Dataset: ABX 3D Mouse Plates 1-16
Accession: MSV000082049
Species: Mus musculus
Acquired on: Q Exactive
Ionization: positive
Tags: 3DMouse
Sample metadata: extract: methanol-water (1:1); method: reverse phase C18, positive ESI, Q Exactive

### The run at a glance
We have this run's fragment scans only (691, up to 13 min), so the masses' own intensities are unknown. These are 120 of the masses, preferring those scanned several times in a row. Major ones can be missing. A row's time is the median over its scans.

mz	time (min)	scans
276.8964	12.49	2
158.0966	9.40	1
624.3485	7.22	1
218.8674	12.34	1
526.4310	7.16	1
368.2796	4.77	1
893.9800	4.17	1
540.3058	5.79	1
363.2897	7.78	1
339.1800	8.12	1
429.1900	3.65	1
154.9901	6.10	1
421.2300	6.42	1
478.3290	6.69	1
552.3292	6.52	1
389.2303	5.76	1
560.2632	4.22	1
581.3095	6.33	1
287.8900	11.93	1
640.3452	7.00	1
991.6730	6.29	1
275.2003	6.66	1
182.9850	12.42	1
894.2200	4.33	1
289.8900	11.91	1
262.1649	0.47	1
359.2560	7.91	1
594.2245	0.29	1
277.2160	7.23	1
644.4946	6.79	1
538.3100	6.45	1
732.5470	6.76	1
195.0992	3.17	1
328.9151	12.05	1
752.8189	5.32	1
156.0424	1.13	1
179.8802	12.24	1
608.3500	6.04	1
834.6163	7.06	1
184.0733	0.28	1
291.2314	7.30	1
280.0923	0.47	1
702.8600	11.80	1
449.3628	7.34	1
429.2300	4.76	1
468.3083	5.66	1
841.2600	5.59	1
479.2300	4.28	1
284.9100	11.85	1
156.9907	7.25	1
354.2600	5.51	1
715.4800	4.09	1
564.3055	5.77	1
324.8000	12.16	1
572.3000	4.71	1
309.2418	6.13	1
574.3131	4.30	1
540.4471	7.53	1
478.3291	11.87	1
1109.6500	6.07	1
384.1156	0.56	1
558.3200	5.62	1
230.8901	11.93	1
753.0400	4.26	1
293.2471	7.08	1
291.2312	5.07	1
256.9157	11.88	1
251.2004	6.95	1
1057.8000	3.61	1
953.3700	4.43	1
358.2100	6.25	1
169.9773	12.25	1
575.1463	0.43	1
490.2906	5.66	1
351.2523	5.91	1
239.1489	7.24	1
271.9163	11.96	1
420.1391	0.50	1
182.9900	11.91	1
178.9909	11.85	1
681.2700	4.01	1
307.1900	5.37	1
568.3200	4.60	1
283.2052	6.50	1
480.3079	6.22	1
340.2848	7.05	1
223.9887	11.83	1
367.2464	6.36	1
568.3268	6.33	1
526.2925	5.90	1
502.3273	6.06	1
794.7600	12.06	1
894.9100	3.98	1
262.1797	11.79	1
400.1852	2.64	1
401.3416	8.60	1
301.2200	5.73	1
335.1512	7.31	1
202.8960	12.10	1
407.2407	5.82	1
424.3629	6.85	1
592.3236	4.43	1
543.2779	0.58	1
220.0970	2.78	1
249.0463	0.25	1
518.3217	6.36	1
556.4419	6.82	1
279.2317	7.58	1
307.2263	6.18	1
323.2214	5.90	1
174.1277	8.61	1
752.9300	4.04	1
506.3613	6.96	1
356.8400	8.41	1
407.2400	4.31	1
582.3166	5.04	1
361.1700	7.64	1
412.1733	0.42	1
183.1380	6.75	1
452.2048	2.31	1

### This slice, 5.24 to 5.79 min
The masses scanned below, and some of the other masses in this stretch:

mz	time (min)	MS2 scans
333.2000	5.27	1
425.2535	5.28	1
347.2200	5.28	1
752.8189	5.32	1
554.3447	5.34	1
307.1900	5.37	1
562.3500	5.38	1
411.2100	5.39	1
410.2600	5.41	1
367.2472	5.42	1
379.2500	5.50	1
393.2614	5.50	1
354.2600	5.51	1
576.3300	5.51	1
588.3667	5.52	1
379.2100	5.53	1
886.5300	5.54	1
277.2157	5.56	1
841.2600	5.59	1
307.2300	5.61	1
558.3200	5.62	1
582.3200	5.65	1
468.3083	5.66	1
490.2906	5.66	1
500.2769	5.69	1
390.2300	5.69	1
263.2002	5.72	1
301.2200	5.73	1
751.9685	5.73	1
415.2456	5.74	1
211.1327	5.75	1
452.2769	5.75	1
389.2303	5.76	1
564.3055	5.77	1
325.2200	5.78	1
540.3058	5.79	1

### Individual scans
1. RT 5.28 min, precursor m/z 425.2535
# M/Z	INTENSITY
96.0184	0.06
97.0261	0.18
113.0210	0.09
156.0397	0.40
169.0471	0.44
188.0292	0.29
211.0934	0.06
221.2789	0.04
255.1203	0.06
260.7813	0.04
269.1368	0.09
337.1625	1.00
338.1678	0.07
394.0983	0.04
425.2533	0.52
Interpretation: Ion C21H38NaO7+, likely [M+Na]+ of C21H38O7; structure open. Estimated probability 0.92.
Peak formulas, by exact mass: 97.0261: C3H6NaO2+; 113.0210: C3H6NaO3+; 169.0471: C6H10NaO4+; 211.0934: C9H16NaO4+; 255.1203: C11H20NaO5+; 269.1368: C12H22NaO5+; 337.1625: C16H26NaO6+ (loss of C5H12O); 425.2533: C21H38NaO7+ (precursor)

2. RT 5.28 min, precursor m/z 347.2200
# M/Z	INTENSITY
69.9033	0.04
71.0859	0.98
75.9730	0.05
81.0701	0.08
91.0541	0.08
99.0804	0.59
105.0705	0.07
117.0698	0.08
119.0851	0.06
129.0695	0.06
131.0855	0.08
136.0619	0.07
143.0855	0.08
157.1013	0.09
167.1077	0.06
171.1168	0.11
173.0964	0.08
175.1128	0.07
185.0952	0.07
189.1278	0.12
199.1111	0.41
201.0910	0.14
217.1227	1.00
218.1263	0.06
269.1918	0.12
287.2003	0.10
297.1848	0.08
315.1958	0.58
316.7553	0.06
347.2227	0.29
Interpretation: The ion is C21H31O4+. Estimated probability 1.00.
Peak formulas, by exact mass: 71.0859: C5H11+; 81.0701: C6H9+; 91.0541: C7H7+; 99.0804: C6H11O+; 105.0705: C8H9+; 117.0698: C9H9+; 119.0851: C9H11+; 129.0695: C10H9+; 131.0855: C10H11+; 143.0855: C11H11+; 157.1013: C12H13+; 167.1077: C10H15O2+; 171.1168: C13H15+; 173.0964: C12H13O+; 175.1128: C12H15O+; 185.0952: C13H13O+; 189.1278: C13H17O+; 199.1111: C14H15O+; 201.0910: C13H13O2+; 217.1227: C14H17O2+; 287.2003: C19H27O2+ (loss of C2H4O2); 297.1848: C20H25O2+; 315.1958: C20H27O3+ (loss of CH4O); 347.2227: C21H31O4+ (precursor)
Candidates, with the chance of each: 0.16 CCCCCC(=O)C=CC1C(O)CC(=O)C1CC=CCCCC(=O)OC as [M+H-H2O]+; 0.06 CCCCCC(=O)C=CC1=C(CC=CCCCC(=O)OC)C(=O)CC1 as [M+H]+ (in silico); 0.78 none of these

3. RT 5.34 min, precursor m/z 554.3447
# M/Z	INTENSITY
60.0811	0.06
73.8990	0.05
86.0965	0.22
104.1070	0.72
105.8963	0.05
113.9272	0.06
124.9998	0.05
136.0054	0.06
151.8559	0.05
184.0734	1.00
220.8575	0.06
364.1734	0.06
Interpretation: Tentatively the lipid PC 18:0;O (C26H52NO9P, [M+H]+). Estimated probability 0.92.
Peak formulas, by exact mass: 60.0811: C3H10N+; 86.0965: C5H12N+; 104.1070: C5H14NO+; 124.9998: C2H6O4P+; 184.0734: C5H15NO4P+; 364.1734: C12H31NO9P+

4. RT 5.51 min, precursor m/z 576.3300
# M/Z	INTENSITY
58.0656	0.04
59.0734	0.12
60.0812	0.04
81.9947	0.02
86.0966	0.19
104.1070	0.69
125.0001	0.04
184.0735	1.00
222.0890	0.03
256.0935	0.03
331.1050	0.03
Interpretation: Ion C28H51NO9P+, likely [M+H]+ of C28H50NO9P; structure open. Estimated probability 0.97. Class: Glycerophospholipids.
Peak formulas, by exact mass: 58.0656: C3H8N+; 60.0812: C3H10N+; 86.0966: C5H12N+; 104.1070: C5H14NO+; 184.0735: C5H15NO4P+

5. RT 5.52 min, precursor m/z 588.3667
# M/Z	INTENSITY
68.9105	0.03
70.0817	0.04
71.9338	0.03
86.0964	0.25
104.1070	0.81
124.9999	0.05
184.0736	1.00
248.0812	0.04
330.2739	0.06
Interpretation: Lipid PC 22:3 (C30H54NO8P, [M+H]+); chains and positions are not fixed. Estimated probability 0.95.
Peak formulas, by exact mass: 86.0964: C5H12N+; 104.1070: C5H14NO+; 124.9999: C2H6O4P+; 184.0736: C5H15NO4P+

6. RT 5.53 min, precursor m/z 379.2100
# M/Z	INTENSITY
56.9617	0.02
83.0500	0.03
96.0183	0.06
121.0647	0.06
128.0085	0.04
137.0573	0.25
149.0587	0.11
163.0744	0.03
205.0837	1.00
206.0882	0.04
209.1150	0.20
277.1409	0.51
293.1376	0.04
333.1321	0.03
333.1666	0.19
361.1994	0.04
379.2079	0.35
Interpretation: Ion C19H32NaO6+, likely [M+Na]+ of C19H32O6; structure open. Estimated probability 0.94.
Peak formulas, by exact mass: 121.0647: C8H9O+; 137.0573: C6H10NaO2+; 205.0837: C10H14NaO3+; 209.1150: C10H18NaO3+; 277.1409: C14H22NaO4+; 333.1666: C17H26NaO5+ (loss of C2H6O); 361.1994: C19H30NaO5+ (loss of H2O); 379.2079: C19H32NaO6+ (precursor)

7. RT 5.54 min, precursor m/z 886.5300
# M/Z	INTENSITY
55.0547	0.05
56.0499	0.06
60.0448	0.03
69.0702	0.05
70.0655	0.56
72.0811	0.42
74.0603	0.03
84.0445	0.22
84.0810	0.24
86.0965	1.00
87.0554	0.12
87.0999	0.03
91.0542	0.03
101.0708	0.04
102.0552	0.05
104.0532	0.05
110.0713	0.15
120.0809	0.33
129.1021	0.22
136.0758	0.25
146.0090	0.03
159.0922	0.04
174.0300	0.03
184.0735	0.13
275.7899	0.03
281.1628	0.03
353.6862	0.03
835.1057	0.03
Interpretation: Low-mass fragments fit 136.0758 C8H10NO+, 120.0809 C8H10N+, 110.0713 C5H8N3+, 87.0554 C3H7N2O+, 86.0965 C5H12N+, 84.0810 C5H10N+, 84.0445 C4H6NO+, 72.0811 C4H10N+, 70.0655 C4H8N+, 56.0499 C3H6N+. Possible markers: 136.0758 (tyrosine immonium), 120.0809 (phenylalanine immonium), 110.0713 (histidine immonium).

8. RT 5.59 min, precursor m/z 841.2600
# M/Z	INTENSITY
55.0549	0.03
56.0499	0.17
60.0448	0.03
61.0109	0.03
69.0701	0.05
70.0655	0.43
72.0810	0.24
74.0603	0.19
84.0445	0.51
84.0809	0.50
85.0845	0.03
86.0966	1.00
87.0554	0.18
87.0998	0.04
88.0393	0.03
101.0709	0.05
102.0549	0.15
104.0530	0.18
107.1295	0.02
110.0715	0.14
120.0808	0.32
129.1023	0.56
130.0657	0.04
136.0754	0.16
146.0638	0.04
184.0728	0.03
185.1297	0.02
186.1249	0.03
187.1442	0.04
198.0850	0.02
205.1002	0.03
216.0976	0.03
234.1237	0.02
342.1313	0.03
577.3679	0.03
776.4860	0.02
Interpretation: Low-mass fragments fit 129.1023 C6H13N2O+, 120.0808 C8H10N+, 110.0715 C5H8N3+, 102.0549 C4H8NO2+, 101.0709 C4H9N2O+, 87.0554 C3H7N2O+, 86.0966 C5H12N+, 84.0809 C5H10N+, 84.0445 C4H6NO+, 74.0603 C3H8NO+, 72.0810 C4H10N+, 70.0655 C4H8N+, 69.0701 C5H9+, 56.0499 C3H6N+. Possible markers: 120.0808 (phenylalanine immonium), 84.0809 (lysine or pipecolate immonium), 84.0445 (glutamate or glutamine fragment).

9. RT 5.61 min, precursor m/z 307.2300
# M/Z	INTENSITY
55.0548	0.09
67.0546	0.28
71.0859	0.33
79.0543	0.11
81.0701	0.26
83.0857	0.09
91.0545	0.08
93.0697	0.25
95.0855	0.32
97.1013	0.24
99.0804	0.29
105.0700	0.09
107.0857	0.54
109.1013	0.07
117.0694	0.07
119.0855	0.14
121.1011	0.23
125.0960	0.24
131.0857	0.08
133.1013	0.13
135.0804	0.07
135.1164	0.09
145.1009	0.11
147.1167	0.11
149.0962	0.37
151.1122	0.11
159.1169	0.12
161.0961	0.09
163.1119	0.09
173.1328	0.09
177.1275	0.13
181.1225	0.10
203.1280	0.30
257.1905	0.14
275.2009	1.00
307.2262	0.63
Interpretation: Low-mass fragments fit 107.0857 C8H11+, 105.0700 C8H9+, 99.0804 C6H11O+, 97.1013 C7H13+, 95.0855 C7H11+, 93.0697 C7H9+, 91.0545 C7H7+, 83.0857 C6H11+, 81.0701 C6H9+, 79.0543 C6H7+, 71.0859 C5H11+, 67.0546 C5H7+, 55.0548 C4H7+.

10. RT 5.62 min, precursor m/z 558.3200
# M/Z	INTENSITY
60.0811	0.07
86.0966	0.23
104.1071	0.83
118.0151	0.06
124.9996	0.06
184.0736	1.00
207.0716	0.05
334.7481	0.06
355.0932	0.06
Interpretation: Tentatively the lipid LPC 20:5;O (C28H48NO8P, [M+H]+). Estimated probability 0.67.
Peak formulas, by exact mass: 60.0811: C3H10N+; 86.0966: C5H12N+; 104.1071: C5H14NO+; 124.9996: C2H6O4P+; 184.0736: C5H15NO4P+

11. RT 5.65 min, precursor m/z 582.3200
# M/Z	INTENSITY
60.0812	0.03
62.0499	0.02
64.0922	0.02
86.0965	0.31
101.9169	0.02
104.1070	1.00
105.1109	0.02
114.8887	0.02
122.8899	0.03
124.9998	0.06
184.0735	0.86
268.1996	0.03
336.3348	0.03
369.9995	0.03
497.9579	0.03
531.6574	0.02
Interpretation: Ion formula probably C30H49NO8P+. Estimated probability 0.76.
Peak formulas, by exact mass: 86.0965: C5H12N+; 104.1070: C5H14NO+; 124.9998: C2H6O4P+; 184.0735: C5H15NO4P+

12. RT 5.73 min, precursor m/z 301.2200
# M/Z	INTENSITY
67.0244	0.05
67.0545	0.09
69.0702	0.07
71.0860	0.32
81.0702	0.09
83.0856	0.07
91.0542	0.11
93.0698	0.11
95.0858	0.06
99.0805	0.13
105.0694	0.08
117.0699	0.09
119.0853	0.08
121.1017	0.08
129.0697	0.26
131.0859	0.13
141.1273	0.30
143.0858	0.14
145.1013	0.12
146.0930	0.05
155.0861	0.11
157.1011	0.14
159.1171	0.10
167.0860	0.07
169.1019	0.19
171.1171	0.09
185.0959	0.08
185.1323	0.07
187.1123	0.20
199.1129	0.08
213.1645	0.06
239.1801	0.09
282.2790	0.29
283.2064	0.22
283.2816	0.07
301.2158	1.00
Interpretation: Low-mass fragments fit 99.0805 C6H11O+, 95.0858 C7H11+, 93.0698 C7H9+, 91.0542 C7H7+, 83.0856 C6H11+, 81.0702 C6H9+, 71.0860 C5H11+, 69.0702 C5H9+, 67.0545 C5H7+. Possible markers: 91.0542 (benzyl or tropylium).

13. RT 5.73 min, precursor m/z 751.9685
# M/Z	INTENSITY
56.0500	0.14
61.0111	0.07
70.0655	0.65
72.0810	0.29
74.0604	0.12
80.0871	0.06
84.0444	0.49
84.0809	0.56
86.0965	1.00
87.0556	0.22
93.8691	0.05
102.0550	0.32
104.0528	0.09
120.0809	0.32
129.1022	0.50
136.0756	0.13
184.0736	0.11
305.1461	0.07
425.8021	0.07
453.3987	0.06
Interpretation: Low-mass fragments fit 120.0809 C8H10N+, 102.0550 C4H8NO2+, 87.0556 C3H7N2O+, 86.0965 C5H12N+, 84.0809 C5H10N+, 84.0444 C4H6NO+, 74.0604 C3H8NO+, 72.0810 C4H10N+, 70.0655 C4H8N+, 56.0500 C3H6N+. Possible markers: 120.0809 (phenylalanine immonium), 84.0809 (lysine or pipecolate immonium), 84.0444 (glutamate or glutamine fragment).

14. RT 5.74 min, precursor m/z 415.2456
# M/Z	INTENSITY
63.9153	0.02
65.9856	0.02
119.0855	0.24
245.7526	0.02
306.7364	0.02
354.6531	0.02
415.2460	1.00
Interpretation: Low-mass fragments fit 119.0855 C9H11+. Formula candidates: C18H40O8P+ 0.14.

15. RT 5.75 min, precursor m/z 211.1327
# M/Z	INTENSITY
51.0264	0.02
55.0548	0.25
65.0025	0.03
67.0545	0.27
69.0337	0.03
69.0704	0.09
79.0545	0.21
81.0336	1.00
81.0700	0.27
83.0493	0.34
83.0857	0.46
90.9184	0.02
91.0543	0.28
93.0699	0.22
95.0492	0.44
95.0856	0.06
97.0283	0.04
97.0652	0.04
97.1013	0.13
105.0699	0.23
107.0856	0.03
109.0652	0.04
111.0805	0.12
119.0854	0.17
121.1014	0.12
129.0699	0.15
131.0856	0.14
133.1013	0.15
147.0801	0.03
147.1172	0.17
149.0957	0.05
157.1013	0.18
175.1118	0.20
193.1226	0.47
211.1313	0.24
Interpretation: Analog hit: Dodecanedioic acid | O=C(O)CCCCCCCCCCC(=O)O | [M+H-H2O]+ | delta -2.0157 | -H2. Ion formula C12H19O3+. The formula is firmer than the structure.
Peak formulas, by exact mass: 55.0548: C4H7+; 67.0545: C5H7+; 69.0337: C4H5O+; 69.0704: C5H9+; 79.0545: C6H7+; 81.0336: C5H5O+; 81.0700: C6H9+; 83.0493: C5H7O+; 83.0857: C6H11+; 91.0543: C7H7+; 93.0699: C7H9+; 95.0492: C6H7O+; 95.0856: C7H11+; 97.0652: C6H9O+; 97.1013: C7H13+; 105.0699: C8H9+; 107.0856: C8H11+; 109.0652: C7H9O+; 111.0805: C7H11O+; 119.0854: C9H11+ (loss of C3H8O3); 121.1014: C9H13+ (loss of C3H6O3); 129.0699: C10H9+; 131.0856: C10H11+; 133.1013: C10H13+ (loss of C2H6O3); 147.0801: C10H11O+; 147.1172: C11H15+ (loss of CH2O2 + H2O); 149.0957: C10H13O+ (loss of C2H6O2); 157.1013: C12H13+ (loss of 3 H2O); 211.1313: C12H19O3+ (precursor)

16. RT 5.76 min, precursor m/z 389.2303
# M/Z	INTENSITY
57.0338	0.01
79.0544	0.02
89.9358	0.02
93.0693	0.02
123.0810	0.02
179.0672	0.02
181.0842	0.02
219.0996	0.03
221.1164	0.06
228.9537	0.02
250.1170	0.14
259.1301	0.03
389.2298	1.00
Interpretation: Ion formula probably C21H34NaO5+. Another ion of the same compound would help confirm this. Estimated probability 0.86.
Peak formulas, by exact mass: 57.0338: C3H5O+; 79.0544: C6H7+; 93.0693: C7H9+; 123.0810: C8H11O+; 179.0672: C8H12NaO3+; 181.0842: C8H14NaO3+; 219.0996: C11H16NaO3+; 221.1164: C13H17O3+; 259.1301: C14H20NaO3+; 389.2298: C21H34NaO5+ (precursor)

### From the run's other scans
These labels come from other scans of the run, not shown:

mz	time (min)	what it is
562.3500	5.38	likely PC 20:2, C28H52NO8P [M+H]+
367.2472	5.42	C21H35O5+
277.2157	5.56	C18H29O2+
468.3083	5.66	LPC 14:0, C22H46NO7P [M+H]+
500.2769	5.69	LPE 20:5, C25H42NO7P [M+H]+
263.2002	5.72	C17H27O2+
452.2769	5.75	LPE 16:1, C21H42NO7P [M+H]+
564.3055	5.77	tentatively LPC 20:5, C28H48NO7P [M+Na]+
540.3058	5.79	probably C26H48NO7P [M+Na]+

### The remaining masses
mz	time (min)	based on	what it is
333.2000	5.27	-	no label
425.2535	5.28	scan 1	probably C21H38O7 [M+Na]+
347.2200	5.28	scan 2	C21H31O4+
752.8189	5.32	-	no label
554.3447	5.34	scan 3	tentatively PC 18:0;O, C26H52NO9P [M+H]+
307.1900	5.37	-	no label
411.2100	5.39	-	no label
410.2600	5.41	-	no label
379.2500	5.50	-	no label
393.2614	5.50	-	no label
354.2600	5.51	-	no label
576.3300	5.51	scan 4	probably C28H50NO9P [M+H]+
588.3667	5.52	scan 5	PC 22:3, C30H54NO8P [M+H]+
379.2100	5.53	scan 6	probably C19H32O6 [M+Na]+
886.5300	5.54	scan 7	no label
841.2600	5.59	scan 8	no label
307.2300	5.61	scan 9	no label
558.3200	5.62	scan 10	tentatively LPC 20:5;O, C28H48NO8P [M+H]+
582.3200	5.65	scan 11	tentatively C30H49NO8P+
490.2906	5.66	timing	probably [M+Na]+ of the molecule that gives 468.3083 (LPC 14:0)
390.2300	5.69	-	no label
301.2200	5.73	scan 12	no label
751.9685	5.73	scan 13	no label
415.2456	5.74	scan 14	no label
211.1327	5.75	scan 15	C12H19O3+
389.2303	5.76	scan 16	tentatively C21H34NaO5+
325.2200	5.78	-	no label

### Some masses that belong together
- At 5.66 min, 2 masses probably come from one molecule, LPC 14:0 (C22H46NO7P): 468.3083 [M+H]+ and 490.2906 [M+Na]+.